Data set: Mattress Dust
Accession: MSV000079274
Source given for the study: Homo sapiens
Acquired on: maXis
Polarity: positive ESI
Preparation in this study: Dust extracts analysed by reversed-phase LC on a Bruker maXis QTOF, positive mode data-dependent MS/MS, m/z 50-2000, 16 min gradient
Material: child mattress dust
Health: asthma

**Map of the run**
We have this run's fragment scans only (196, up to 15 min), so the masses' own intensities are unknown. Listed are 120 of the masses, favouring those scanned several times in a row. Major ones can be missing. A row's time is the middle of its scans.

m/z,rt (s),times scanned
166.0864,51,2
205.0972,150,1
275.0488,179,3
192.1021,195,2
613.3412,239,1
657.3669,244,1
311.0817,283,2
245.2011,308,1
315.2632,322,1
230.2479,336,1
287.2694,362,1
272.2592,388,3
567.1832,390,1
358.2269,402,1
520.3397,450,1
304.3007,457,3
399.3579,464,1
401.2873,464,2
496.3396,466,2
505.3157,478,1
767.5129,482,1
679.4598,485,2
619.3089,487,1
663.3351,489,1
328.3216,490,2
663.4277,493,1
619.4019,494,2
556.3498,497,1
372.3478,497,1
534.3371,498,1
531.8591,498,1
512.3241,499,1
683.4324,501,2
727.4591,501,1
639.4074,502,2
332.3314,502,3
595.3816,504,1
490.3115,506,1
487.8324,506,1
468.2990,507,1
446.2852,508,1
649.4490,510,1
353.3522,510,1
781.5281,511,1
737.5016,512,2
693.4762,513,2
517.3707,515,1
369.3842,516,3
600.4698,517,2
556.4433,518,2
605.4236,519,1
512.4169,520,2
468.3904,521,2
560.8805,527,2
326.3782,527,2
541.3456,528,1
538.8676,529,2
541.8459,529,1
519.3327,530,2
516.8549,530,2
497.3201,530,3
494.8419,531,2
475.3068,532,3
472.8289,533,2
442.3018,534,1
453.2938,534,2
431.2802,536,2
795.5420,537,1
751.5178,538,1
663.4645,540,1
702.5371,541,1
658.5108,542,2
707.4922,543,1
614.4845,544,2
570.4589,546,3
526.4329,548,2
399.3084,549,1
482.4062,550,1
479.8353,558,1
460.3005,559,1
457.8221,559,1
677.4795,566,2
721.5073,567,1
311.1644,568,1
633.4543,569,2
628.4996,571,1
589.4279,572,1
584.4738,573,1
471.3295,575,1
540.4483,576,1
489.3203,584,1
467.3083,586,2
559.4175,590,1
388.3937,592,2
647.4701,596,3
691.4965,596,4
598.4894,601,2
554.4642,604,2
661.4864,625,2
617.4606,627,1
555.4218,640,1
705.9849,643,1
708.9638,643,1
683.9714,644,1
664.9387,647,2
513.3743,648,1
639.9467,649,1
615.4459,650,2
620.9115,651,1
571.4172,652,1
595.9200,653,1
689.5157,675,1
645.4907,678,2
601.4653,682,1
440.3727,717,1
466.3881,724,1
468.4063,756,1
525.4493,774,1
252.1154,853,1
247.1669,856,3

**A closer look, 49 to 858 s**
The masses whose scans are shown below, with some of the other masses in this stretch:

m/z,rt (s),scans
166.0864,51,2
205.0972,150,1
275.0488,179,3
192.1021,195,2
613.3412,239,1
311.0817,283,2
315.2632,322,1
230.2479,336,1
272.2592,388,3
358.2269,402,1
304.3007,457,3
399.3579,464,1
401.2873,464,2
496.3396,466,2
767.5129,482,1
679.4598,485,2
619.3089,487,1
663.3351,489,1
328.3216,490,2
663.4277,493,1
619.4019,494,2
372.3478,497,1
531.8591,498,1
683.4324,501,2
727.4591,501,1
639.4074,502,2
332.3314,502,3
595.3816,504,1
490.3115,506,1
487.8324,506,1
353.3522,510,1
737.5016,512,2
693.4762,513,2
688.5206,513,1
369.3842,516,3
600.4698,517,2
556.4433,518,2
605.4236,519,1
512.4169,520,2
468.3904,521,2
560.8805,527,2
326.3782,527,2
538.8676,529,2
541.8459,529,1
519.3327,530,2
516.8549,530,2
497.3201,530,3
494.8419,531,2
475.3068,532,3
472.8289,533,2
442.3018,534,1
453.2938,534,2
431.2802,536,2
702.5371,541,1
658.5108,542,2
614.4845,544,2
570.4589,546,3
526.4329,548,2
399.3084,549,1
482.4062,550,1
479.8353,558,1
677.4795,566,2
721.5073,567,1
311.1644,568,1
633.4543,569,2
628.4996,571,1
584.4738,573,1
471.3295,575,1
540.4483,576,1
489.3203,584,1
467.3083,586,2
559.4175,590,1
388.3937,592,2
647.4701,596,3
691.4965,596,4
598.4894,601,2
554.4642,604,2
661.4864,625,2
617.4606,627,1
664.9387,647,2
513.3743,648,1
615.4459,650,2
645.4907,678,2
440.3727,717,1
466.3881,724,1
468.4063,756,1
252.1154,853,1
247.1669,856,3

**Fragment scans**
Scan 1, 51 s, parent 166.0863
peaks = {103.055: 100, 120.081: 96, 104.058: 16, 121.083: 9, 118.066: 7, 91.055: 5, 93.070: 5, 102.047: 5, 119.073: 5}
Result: [M+H]+ of C9H11NO2; best candidate, uncertain: Phenylalanine, NC(Cc1ccccc1)C(=O)O.
Fragment ions:
- 120.081 C8H10N+ (loss of CH2O2)
- 118.066 C8H8N+ (loss of CH4O2)
- 103.055 C8H7+ (loss of CH5NO2)
- 93.070 C7H9+ (loss of C2H3NO2)
- 91.055 C7H7+ (loss of C2H5NO2)
Structure candidates for C9H11NO2 [M+H]+, most likely first:
- Phenylalanine, NC(Cc1ccccc1)C(=O)O, p=67%
- other, p=33%

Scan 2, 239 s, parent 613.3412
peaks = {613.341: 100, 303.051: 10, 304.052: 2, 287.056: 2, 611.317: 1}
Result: The ion is C26H54NaO14+. Another ion of the same compound would help confirm this.

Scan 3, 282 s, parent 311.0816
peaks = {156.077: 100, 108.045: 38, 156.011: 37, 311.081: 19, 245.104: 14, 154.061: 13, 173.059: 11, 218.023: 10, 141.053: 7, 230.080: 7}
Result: [M+H]+ of C12H14N4O4S, probably Sulfadimethoxine, COc1cc(NS(=O)(=O)c2ccc(N)cc2)nc(OC)n1.
Fragment ions:
- 311.081 precursor
- 245.104 C12H13N4O2+ (loss of H2O2S)
- 218.023 C6H8N3O4S+ (*S(=O)(=O)Nc1cc(OC)nc(OC)n1)
- 156.077 C6H10N3O2+ (*Nc1cc(OC)nc(OC)n1)
- 156.011 C6H6NO2S+ (*S(=O)(=O)c1ccc(N)cc1)
- 154.061 C6H8N3O2+ (*Nc1cc(OC)nc(OC)n1)
- 108.045 C6H6NO+
Structure candidates for C12H14N4O4S [M+H]+, most likely first:
- Sulfadimethoxine, COc1cc(NS(=O)(=O)c2ccc(N)cc2)nc(OC)n1, p=79%
- sulphamoprine, COc1cc(OC)nc(NS(=O)(=O)c2ccc(N)cc2)n1, p=9%
- Sulfadoxine, COc1ncnc(NS(=O)(=O)c2ccc(N)cc2)c1OC, p=5%
- other, p=7%

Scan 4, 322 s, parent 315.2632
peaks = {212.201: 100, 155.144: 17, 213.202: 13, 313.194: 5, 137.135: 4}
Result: [M+H]+ of C17H34N2O3; best candidate, uncertain: 2-[3-(decanoylamino)propyl-dimethylazaniumyl]acetate, CCCCCCCCCC(=O)NCCC[N+](C)(C)CC(=O)[O-].
Fragment ions:
- 212.201 C13H26NO+
- 155.144 C10H19O+
Structure candidates for C17H34N2O3 [M+H]+, most likely first:
- 2-[3-(decanoylamino)propyl-dimethylazaniumyl]acetate, CCCCCCCCCC(=O)NCCC[N+](C)(C)CC(=O)[O-], p=54%
- other, p=46%

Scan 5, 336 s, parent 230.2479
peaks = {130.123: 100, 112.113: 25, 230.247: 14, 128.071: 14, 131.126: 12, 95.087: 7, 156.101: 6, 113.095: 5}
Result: Ion C14H32NO+, likely [M+H]+ of C14H31NO; structure open.
Fragment ions:
- 230.247 precursor
- 130.123 C7H16NO+
- 113.095 C7H13O+
- 112.113 C7H14N+
- 95.087 C7H11+

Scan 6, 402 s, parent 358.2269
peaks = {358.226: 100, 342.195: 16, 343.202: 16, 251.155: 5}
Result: Tentative composition C24H28N3+.
Fragment ions:
- 358.226 precursor
- 342.195 C23H24N3+ (loss of CH4)
- 251.155 C17H19N2+

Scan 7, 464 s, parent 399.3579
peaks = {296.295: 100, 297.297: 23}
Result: Likely pendecamaine, CCCCCCCCCCCCCCCC(=O)NCCC[N+](C)(C)CC(=O)[O-] or a close isomer (C23H46N2O3, [M+H]+).
Fragment ions:
- 296.295 C19H38NO+

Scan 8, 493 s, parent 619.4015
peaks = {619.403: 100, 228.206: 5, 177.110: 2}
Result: Tentatively CCCCCCCCCCCC(=O)OCCOCCOCCOCCOCCOCCOCCOCCOCCO or a related isomer (C30H60O11, [M+Na]+). This scan alone may not settle the call.

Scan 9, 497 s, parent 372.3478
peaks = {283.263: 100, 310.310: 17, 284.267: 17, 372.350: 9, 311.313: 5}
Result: Ion C22H46NO3+, likely [M+H]+ of C22H45NO3; structure open.
Fragment ions:
- 372.350 precursor
- 310.310 C20H40NO+ (loss of C2H6O2)
- 283.263 C18H35O2+ (loss of C4H11NO)
Structure candidates for C22H46NO3 [M]+, most likely first:
- 2-hexadecanoyloxyethyl-(2-hydroxyethyl)-dimethylazanium, CCCCCCCCCCCCCCCC(=O)OCC[N+](C)(C)CCO, p=11%
- other, p=89%

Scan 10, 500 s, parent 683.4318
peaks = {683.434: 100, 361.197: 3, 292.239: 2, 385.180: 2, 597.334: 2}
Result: [M+H]+ of C37H62O11, probably Dereplicator Identification - 26-deoxylaidlomycin, CCC(=O)OC(C(C)C(=O)O)C(C)C1OC2(CCC(C)(C3CCC(C)(C4OC(C5OC(C)(O)C(C)CC5C)CC4C)O3)O2)CC(O)C1C. This scan alone may not settle the call.
Structure candidates for C37H62O11 [M+H]+, most likely first:
- Dereplicator Identification - 26-deoxylaidlomycin, CCC(=O)OC(C(C)C(=O)O)C(C)C1OC2(CCC(C)(C3CCC(C)(C4OC(C5OC(C)(O)C(C)CC5C)CC4C)O3)O2)CC(O)C1C, p=74%
- other, p=26%

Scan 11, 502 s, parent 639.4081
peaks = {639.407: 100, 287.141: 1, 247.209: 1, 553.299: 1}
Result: Likely Nonoxynol-9, CCCCCCCCCc1ccc(OCCOCCOCCOCCOCCOCCOCCOCCOCCO)cc1 or a close isomer (C33H60O10, [M+Na]+). This scan alone may not settle the call.
Fragment ions:
- 639.407 precursor
- 553.299 C27H46NaO10+ (loss of C6H14)
Structure candidates for C33H60O10 [M+Na]+, most likely first:
- Nonoxynol-9, CCCCCCCCCc1ccc(OCCOCCOCCOCCOCCOCCOCCOCCOCCO)cc1, p=36%
- CCCCCCCCCc1ccccc1OCCOCCOCCOCCOCCOCCOCCOCCOCCO, p=4%
- other, p=60%

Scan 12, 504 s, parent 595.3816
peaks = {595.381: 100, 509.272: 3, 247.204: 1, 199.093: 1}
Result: The ion is C33H55O9+. This scan alone may not settle the call.
Fragment ions:
- 595.381 precursor
- 509.272 C27H41O9+ (loss of C6H14)
- 247.204 C17H27O+
Structure candidates for C33H54O9 [M+H]+, most likely first:
- CC(C)CCC(O)C(C)C1C(OC2OC(CO)C(O)C(O)C2O)CC2C3CC=C4CC(O)CCC4(C)C3CC(=O)C21C, p=30%
- other, p=70%

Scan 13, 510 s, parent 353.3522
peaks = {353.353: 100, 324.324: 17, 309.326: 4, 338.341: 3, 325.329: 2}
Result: Ion C22H45N2O+, likely [M+H]+ of C22H44N2O; structure open.
Fragment ions:
- 353.353 precursor
- 324.324 C21H42NO+ (loss of CH3N)
- 309.326 C20H41N2+ (loss of C2H4O)
Structure candidates, most likely first:
- 2-(2-heptadecyl-4,5-dihydroimidazol-1-yl)ethanol, CCCCCCCCCCCCCCCCCC1=NCCN1CCO as [M+H]+, p=43%
- CCCCCCCCCCCCCCCC1=NCC[N+]1(CC)CCO as [M]+, p=4%
- other, p=53%

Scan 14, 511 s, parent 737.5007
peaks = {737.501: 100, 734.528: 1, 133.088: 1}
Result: Tentative composition C36H74NaO13+. This scan alone may not settle the call.

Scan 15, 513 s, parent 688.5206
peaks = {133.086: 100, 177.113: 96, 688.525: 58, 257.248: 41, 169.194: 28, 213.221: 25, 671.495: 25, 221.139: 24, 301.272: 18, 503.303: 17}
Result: Tentatively CCCCCCCCCCCCOCCOCCOCCOCCOCCOCCOCCOCCOCCOCCOCCO or a related isomer (C34H70O12, [M+NH4]+).
Fragment ions:
- 688.525 precursor
- 671.495 C34H71O12+ (loss of NH3)
- 503.303 C22H47O12+
- 301.272 C18H37O3+
- 257.248 C16H33O2+
- 221.139 C10H21O5+
- 213.221 C14H29O+
- 169.194 C12H25+

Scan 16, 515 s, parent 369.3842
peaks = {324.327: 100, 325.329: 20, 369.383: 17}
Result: Likely Stearamidopropyl dimethylamine, CCCCCCCCCCCCCCCCCC(=O)NCCCN(C)C or a close isomer (C23H48N2O, [M+H]+).
Fragment ions:
- 369.383 precursor
- 324.327 C21H42NO+ (loss of C2H7N)

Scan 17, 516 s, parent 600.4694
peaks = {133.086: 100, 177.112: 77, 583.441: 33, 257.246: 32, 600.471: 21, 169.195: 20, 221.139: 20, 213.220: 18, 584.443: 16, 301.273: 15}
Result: Tentatively Polidocanol, CCCCCCCCCCCCOCCOCCOCCOCCOCCOCCOCCOCCOCCO or a related isomer (C30H62O10, [M+NH4]+). Class: Organooxygen compounds.
Fragment ions:
- 600.471 precursor
- 584.443 C29H62NO10+ (loss of CH4)
- 583.441 C30H63O10+ (loss of NH3)
- 301.273 C18H37O3+
- 257.246 C16H33O2+
- 221.139 C10H21O5+
- 213.220 C14H29O+
- 169.195 C12H25+

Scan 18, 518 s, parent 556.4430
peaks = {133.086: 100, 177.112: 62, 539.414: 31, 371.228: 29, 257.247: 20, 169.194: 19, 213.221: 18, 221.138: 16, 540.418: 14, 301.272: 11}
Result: Tentatively Octaethylene glycol monododecyl ether, CCCCCCCCCCCCOCCOCCOCCOCCOCCOCCOCCOCCO or a related isomer (C28H58O9, [M+NH4]+).
Fragment ions:
- 539.414 C28H59O9+ (loss of NH3)
- 371.228 C16H35O9+
- 301.272 C18H37O3+
- 257.247 C16H33O2+
- 221.138 C10H21O5+
- 213.221 C14H29O+
- 169.194 C12H25+

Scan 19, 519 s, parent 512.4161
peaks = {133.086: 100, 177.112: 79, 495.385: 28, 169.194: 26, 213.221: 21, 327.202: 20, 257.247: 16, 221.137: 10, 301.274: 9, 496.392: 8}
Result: Tentatively Dodecylheptaglycol, CCCCCCCCCCCCOCCOCCOCCOCCOCCOCCOCCO or a related isomer (C26H54O8, [M+NH4]+). Class: Organooxygen compounds.
Fragment ions:
- 495.385 C26H55O8+ (loss of NH3)
- 327.202 C14H31O8+
- 257.247 C16H33O2+
- 221.137 C10H21O5+
- 213.221 C14H29O+
- 169.194 C12H25+

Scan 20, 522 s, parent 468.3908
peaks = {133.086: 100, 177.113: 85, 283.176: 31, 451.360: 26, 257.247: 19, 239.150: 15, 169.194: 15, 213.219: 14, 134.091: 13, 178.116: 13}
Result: Tentatively Hexaethylene glycol monododecyl ether, CCCCCCCCCCCCOCCOCCOCCOCCOCCOCCO or a related isomer (C24H50O7, [M+NH4]+).
Fragment ions:
- 451.360 C24H51O7+ (loss of NH3)
- 283.176 C12H27O7+
- 257.247 C16H33O2+
- 239.150 C10H23O6+
- 213.219 C14H29O+
- 169.194 C12H25+

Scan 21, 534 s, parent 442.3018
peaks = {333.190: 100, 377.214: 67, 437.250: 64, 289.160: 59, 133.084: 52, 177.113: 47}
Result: Tentative composition C20H44NO9+. Some main peaks are unassigned, so the spectrum may be mixed.

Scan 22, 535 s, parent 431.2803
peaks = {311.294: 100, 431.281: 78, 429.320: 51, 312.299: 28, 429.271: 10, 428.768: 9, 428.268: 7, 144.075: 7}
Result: The ion is C26H39O5+. This scan alone may not settle the call.

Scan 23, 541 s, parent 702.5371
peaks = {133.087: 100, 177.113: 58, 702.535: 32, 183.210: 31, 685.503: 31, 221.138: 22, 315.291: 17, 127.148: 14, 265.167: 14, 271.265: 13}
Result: Ion C35H76NO12+, likely [M+NH4]+ of C35H72O12; structure open.
Fragment ions:
- 702.535 precursor
- 685.503 C35H73O12+ (loss of NH3)
- 315.291 C19H39O3+
- 271.265 C17H35O2+
- 221.138 C10H21O5+
- 183.210 C13H27+
- 127.148 C9H19+
Structure candidates for C35H72O12 [M+NH4]+, most likely first:
- CCCCCCCCCCCCCOCCOCCOCCOCCOCCOCCOCCOCCOCCOCCOCCO, p=32%
- CC(C)CCCCCCCCCCOCCOCCOCCOCCOCCOCCOCCOCCOCCOCCOCCO, p=4%
- other, p=64%

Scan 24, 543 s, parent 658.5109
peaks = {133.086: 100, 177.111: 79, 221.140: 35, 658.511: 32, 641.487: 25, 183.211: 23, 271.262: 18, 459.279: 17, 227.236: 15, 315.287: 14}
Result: Tentatively C13-Alcohol-10-ethoxylate, CCCCCCCCCCCCCOCCOCCOCCOCCOCCOCCOCCOCCOCCOCCO or a related isomer (C33H68O11, [M+NH4]+). Class: Organooxygen compounds.
Fragment ions:
- 658.511 precursor
- 641.487 C33H69O11+ (loss of NH3)
- 459.279 C20H43O11+
- 315.287 C19H39O3+
- 271.262 C17H35O2+
- 227.236 C15H31O+
- 221.140 C10H21O5+
- 183.211 C13H27+
Structure candidates for C33H68O11 [M+NH4]+, most likely first:
- C13-Alcohol-10-ethoxylate, CCCCCCCCCCCCCOCCOCCOCCOCCOCCOCCOCCOCCOCCOCCO, p=41%
- CC(C)CCCCCCCCCCOCCOCCOCCOCCOCCOCCOCCOCCOCCOCCO, p=4%
- other, p=55%

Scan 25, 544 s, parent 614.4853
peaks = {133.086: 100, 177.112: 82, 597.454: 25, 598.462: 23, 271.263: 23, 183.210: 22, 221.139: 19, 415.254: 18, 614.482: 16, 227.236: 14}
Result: Tentatively CCCCCCCCCCCCCOCCOCCOCCOCCOCCOCCOCCOCCOCCO or a related isomer (C31H64O10, [M+NH4]+).
Fragment ions:
- 614.482 precursor
- 597.454 C31H65O10+ (loss of NH3)
- 415.254 C18H39O10+
- 271.263 C17H35O2+
- 227.236 C15H31O+
- 221.139 C10H21O5+
- 183.210 C13H27+
Structure candidates for C31H64O10 [M+NH4]+, most likely first:
- CCCCCCCCCCCCCOCCOCCOCCOCCOCCOCCOCCOCCOCCO, p=37%
- CC(C)CCCCCCCCCCOCCOCCOCCOCCOCCOCCOCCOCCOCCO, p=6%
- CCCCCCCCCCC(C)COCCOCCOCCOCCOCCOCCOCCOCCOCCO, p=4%
- other, p=53%

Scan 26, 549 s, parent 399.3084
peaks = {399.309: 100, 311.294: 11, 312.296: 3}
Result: Tentatively 2-[2-[2-(2-tridecan-7-yloxyethoxy)ethoxy]ethoxy]ethanol, CCCCCCC(CCCCCC)OCCOCCOCCOCCO or a related isomer (C21H44O5, [M+Na]+). Another ion of the same compound would help confirm this.
Fragment ions:
- 399.309 precursor
- 311.294 C20H39O2+

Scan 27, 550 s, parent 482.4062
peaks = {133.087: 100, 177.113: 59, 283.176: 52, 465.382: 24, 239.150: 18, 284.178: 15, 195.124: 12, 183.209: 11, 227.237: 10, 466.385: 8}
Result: Ion C25H56NO7+, likely [M+NH4]+ of C25H52O7; structure open.
Fragment ions:
- 465.382 C25H53O7+ (loss of NH3)
- 283.176 C12H27O7+
- 239.150 C10H23O6+
- 227.237 C15H31O+
- 195.124 C8H19O5+
- 183.209 C13H27+
Structure candidates for C25H52O7 [M+NH4]+, most likely first:
- CCCCCCCCCCCCCOCCOCCOCCOCCOCCOCCO, p=24%
- CCCCCCCCCCCC(C)OCCOCCOCCOCCOCCOCCO (in silico), p=8%
- other, p=68%

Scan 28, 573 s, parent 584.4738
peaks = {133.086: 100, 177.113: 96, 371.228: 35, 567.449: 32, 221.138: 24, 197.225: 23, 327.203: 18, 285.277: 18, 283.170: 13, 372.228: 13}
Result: Tentatively CCCCCCCCCCCCCCOCCOCCOCCOCCOCCOCCOCCOCCO or a related isomer (C30H62O9, [M+NH4]+).
Fragment ions:
- 567.449 C30H63O9+ (loss of NH3)
- 371.228 C16H35O9+
- 327.203 C14H31O8+
- 285.277 C18H37O2+
- 221.138 C10H21O5+
- 197.225 C14H29+

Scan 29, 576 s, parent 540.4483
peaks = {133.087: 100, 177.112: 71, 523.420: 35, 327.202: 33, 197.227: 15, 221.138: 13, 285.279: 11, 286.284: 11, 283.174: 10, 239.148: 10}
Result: Ion C28H62NO8+, likely [M+NH4]+ of C28H58O8; structure open. Class: Organooxygen compounds. This scan alone may not settle the call.
Fragment ions:
- 523.420 C28H59O8+ (loss of NH3)
- 327.202 C14H31O8+
- 285.279 C18H37O2+
- 283.174 C12H27O7+
- 239.148 C10H23O6+
- 197.227 C14H29+
Structure candidates for C28H58O8 [M+NH4]+, most likely first:
- CCCCCCCCCCCCCCOCCOCCOCCOCCOCCOCCOCCO, p=36%
- other, p=64%

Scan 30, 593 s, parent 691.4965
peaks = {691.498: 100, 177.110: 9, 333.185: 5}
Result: Tentative composition C35H72NaO11+. Another ion of the same compound would help confirm this.

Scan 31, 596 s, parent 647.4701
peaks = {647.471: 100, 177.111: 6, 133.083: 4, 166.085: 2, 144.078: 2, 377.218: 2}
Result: Ion C33H68NaO10+, likely [M+Na]+ of C33H68O10; structure open. This scan alone may not settle the call.
Fragment ions:
- 647.471 precursor
- 377.218 C16H34NaO8+
Structure candidates for C33H68O10 [M+Na]+, most likely first:
- CCCCCCCCCCCCCCCOCCOCCOCCOCCOCCOCCOCCOCCOCCO, p=17%
- CCCCCCCCCCCCOCC(C)OCC(C)OCC(C)OCCOCCOCCOCCOCCOCCO, p=7%
- CCCCCCCCCCCCCOCCOCCOCCOCCOCCOCCOCCOCCOCCOCC, p=6%
- other, p=70%

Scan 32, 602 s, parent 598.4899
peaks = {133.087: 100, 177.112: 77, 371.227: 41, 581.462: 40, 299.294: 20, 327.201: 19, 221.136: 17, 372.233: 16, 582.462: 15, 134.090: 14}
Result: Tentatively CCCCCCCCCCCCCCCOCCOCCOCCOCCOCCOCCOCCOCCO or a related isomer (C31H64O9, [M+NH4]+).
Fragment ions:
- 582.462 C30H64NO9+ (loss of CH4)
- 581.462 C31H65O9+ (loss of NH3)
- 371.227 C16H35O9+
- 327.201 C14H31O8+
- 299.294 C19H39O2+
Structure candidates for C31H64O9 [M+NH4]+, most likely first:
- CCCCCCCCCCCCCCCOCCOCCOCCOCCOCCOCCOCCOCCO, p=41%
- other, p=59%

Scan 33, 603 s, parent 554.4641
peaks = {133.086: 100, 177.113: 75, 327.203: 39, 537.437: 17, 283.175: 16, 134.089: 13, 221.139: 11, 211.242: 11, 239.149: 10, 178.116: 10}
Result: Tentatively CCCCCCCCCCCCCCCOCCOCCOCCOCCOCCOCCOCCO or a related isomer (C29H60O8, [M+NH4]+).
Fragment ions:
- 537.437 C29H61O8+ (loss of NH3)
- 327.203 C14H31O8+
- 283.175 C12H27O7+
- 239.149 C10H23O6+
- 211.242 C15H31+

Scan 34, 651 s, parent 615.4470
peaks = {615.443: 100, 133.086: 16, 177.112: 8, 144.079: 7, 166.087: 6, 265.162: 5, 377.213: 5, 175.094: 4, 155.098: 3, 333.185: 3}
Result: Tentatively CCCCCCCCCCCCCCCCCC(=O)OCCOCCOCCOCCOCCOCCOCCO or a related isomer (C32H64O9, [M+Na]+). Another ion of the same compound would help confirm this.
Fragment ions:
- 615.443 precursor
- 265.162 C12H25O6+

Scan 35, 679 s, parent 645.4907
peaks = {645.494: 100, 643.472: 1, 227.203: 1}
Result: Tentative composition C34H70NaO9+. Another ion of the same compound would help confirm this.

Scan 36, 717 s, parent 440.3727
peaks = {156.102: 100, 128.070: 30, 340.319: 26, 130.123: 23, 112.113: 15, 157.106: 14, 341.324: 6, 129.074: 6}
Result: Ranked ion formulas (unconfirmed): C26H50NO4+ 0.78. Top candidate: [M+H]+ of C26H49NO4. Assuming C26H50NO4+: assigned ions: 340.319 C21H42NO2+, 156.102 C8H14NO2+, 130.123 C7H16NO+, 128.070 C6H10NO2+, 112.113 C7H14N+.

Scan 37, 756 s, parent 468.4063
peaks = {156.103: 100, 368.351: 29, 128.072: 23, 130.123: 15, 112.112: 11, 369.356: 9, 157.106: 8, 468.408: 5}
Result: Ranked ion formulas (unconfirmed): C28H54NO4+ 0.71. Top candidate: [M+H]+ of C28H53NO4. Assuming C28H54NO4+: assigned product ions: 368.351 C23H46NO2+, 156.103 C8H14NO2+, 130.123 C7H16NO+, 128.072 C6H10NO2+, 112.112 C7H14N+.

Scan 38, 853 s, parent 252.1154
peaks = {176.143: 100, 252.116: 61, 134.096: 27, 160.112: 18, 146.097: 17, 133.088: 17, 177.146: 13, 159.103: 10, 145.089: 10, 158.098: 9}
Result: Ranked ion formulas (unconfirmed): C14H19ClNO+ 0.34; C12H18N3OS+ 0.27.

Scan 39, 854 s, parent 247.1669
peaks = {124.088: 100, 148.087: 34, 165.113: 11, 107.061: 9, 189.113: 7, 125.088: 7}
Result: Tentative composition C12H19N6+.
Fragment ions:
- 189.113 C10H13N4+ (loss of C2H6N2)
- 165.113 C8H13N4+ (loss of C4H6N2)
- 148.087 C8H10N3+ (loss of C4H9N3)
- 124.088 C6H10N3+
- 107.061 C6H7N2+

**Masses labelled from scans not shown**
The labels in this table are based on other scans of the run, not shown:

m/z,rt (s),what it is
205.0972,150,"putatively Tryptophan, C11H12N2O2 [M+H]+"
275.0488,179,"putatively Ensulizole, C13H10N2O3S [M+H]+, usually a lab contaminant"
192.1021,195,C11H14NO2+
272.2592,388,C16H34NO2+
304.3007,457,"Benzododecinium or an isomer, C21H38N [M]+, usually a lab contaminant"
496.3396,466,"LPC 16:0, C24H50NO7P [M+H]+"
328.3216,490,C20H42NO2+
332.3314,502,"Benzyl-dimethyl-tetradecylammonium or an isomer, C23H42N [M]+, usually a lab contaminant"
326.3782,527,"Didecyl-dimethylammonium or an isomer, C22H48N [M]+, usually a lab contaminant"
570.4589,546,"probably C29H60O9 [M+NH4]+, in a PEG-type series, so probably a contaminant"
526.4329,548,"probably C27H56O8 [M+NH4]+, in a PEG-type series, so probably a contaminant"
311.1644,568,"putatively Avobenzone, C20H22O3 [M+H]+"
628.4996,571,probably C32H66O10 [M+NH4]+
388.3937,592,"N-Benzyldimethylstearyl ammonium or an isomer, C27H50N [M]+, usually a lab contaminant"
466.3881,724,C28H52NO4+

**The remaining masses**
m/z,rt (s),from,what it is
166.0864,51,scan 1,"tentatively Phenylalanine, C9H11NO2 [M+H]+"
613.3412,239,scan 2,probably C26H54NaO14+
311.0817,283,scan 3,"likely Sulfadimethoxine, C12H14N4O4S [M+H]+, often an added standard"
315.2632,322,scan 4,"tentatively 2-[3-(decanoylamino)propyl-dimethylazaniumyl]acetate, C17H34N2O3 [M+H]+, usually a lab contaminant"
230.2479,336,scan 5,probably C14H31NO [M+H]+
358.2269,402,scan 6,tentatively C24H28N3+
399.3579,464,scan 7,"likely pendecamaine or an isomer, C23H46N2O3 [M+H]+, usually a lab contaminant"
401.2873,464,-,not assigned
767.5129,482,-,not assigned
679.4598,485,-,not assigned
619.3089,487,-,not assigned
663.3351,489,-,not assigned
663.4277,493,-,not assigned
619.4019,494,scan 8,"tentatively CCCCCCCCCCCC(=O)OCCOCCOCCOCCOCCOCCOCCOCCOCCO or an isomer, C30H60O11 [M+Na]+, usually a lab contaminant"
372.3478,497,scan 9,probably C22H45NO3 [M+H]+
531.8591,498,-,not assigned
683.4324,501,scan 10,"likely Dereplicator Identification - 26-deoxylaidlomycin, C37H62O11 [M+H]+"
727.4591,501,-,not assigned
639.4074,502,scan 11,"likely Nonoxynol-9 or an isomer, C33H60O10 [M+Na]+, usually a lab contaminant"
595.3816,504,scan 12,probably C33H55O9+
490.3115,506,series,"probably an ethoxylated polymer, one of a series 44.026 Da apart in neutral mass"
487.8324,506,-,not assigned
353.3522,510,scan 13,probably C22H44N2O [M+H]+
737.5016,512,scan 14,tentatively C36H74NaO13+
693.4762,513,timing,"probably [M+Na]+ of the molecule that gives 688.5206 (C34H70O12), usually a lab contaminant"
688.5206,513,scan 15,"tentatively CCCCCCCCCCCCOCCOCCOCCOCCOCCOCCOCCOCCOCCOCCOCCO or an isomer, C34H70O12 [M+NH4]+, usually a lab contaminant"
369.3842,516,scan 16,"likely Stearamidopropyl dimethylamine or an isomer, C23H48N2O [M+H]+, usually a lab contaminant"
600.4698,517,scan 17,"tentatively Polidocanol or an isomer, C30H62O10 [M+NH4]+, usually a lab contaminant"
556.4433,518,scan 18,"tentatively Octaethylene glycol monododecyl ether or an isomer, C28H58O9 [M+NH4]+, usually a lab contaminant"
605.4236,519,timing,"probably [M+Na]+ of the molecule that gives 600.4698 (tentatively Polidocanol or an isomer), usually a lab contaminant"
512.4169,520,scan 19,"tentatively Dodecylheptaglycol or an isomer, C26H54O8 [M+NH4]+, usually a lab contaminant"
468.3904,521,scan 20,"tentatively Hexaethylene glycol monododecyl ether or an isomer, C24H50O7 [M+NH4]+, usually a lab contaminant"
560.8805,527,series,"probably an ethoxylated polymer, one of a series 44.026 Da apart in neutral mass"
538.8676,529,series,"probably an ethoxylated polymer, one of a series 44.026 Da apart in neutral mass"
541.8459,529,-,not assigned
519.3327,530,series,"probably an ethoxylated polymer, one of a series 44.026 Da apart in neutral mass"
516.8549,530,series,"probably an ethoxylated polymer, one of a series 44.026 Da apart in neutral mass"
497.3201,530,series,"probably an ethoxylated polymer, one of a series 44.026 Da apart in neutral mass"
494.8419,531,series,"probably an ethoxylated polymer, one of a series 44.026 Da apart in neutral mass"
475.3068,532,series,"probably an ethoxylated polymer, one of a series 44.026 Da apart in neutral mass"
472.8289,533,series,"probably an ethoxylated polymer, one of a series 44.026 Da apart in neutral mass"
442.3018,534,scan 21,tentatively C20H44NO9+ (the spectrum may be mixed)
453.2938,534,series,"probably an ethoxylated polymer, one of a series 44.026 Da apart in neutral mass"
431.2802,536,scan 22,"probably C26H39O5+, in a PEG-type series, so probably a contaminant"
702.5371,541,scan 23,"probably C35H72O12 [M+NH4]+, in a PEG-type series, so probably a contaminant"
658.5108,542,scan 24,"tentatively C13-Alcohol-10-ethoxylate or an isomer, C33H68O11 [M+NH4]+, usually a lab contaminant"
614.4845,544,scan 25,"tentatively CCCCCCCCCCCCCOCCOCCOCCOCCOCCOCCOCCOCCOCCO or an isomer, C31H64O10 [M+NH4]+, usually a lab contaminant"
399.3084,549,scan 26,"tentatively 2-[2-[2-(2-tridecan-7-yloxyethoxy)ethoxy]ethoxy]ethanol or an isomer, C21H44O5 [M+Na]+, usually a lab contaminant"
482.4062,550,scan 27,"probably C25H52O7 [M+NH4]+, in a PEG-type series, so probably a contaminant"
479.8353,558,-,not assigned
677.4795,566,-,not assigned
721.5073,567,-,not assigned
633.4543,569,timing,probably [M+Na]+ of the molecule that gives 628.4996 (C32H66O10)
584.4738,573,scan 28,"tentatively CCCCCCCCCCCCCCOCCOCCOCCOCCOCCOCCOCCOCCO or an isomer, C30H62O9 [M+NH4]+, usually a lab contaminant"
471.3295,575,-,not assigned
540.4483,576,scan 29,probably C28H58O8 [M+NH4]+
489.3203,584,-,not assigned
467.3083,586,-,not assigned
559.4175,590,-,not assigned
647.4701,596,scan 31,probably C33H68O10 [M+Na]+
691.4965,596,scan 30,tentatively C35H72NaO11+
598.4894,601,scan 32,"tentatively CCCCCCCCCCCCCCCOCCOCCOCCOCCOCCOCCOCCOCCO or an isomer, C31H64O9 [M+NH4]+, usually a lab contaminant"
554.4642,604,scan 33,"tentatively CCCCCCCCCCCCCCCOCCOCCOCCOCCOCCOCCOCCO or an isomer, C29H60O8 [M+NH4]+, usually a lab contaminant"
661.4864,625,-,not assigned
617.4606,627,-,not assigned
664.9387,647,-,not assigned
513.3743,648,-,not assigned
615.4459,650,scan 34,"tentatively CCCCCCCCCCCCCCCCCC(=O)OCCOCCOCCOCCOCCOCCOCCO or an isomer, C32H64O9 [M+Na]+, usually a lab contaminant"
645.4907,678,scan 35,tentatively C34H70NaO9+
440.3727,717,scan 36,not assigned
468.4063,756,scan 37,not assigned
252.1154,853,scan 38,not assigned
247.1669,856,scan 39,tentatively C12H19N6+

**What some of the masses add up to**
- At 513 s, 2 masses probably come from one molecule, tentatively CCCCCCCCCCCCOCCOCCOCCOCCOCCOCCOCCOCCOCCOCCOCCO or an isomer (C34H70O12), usually a lab contaminant: 688.5206 [M+NH4]+ and 693.4762 [M+Na]+.
- At 517 s, 2 masses probably come from one molecule, tentatively Polidocanol or an isomer (C30H62O10), usually a lab contaminant: 600.4698 [M+NH4]+ and 605.4236 [M+Na]+.
- At 571 s, 2 masses probably come from one molecule, C32H66O10: 628.4996 [M+NH4]+ and 633.4543 [M+Na]+.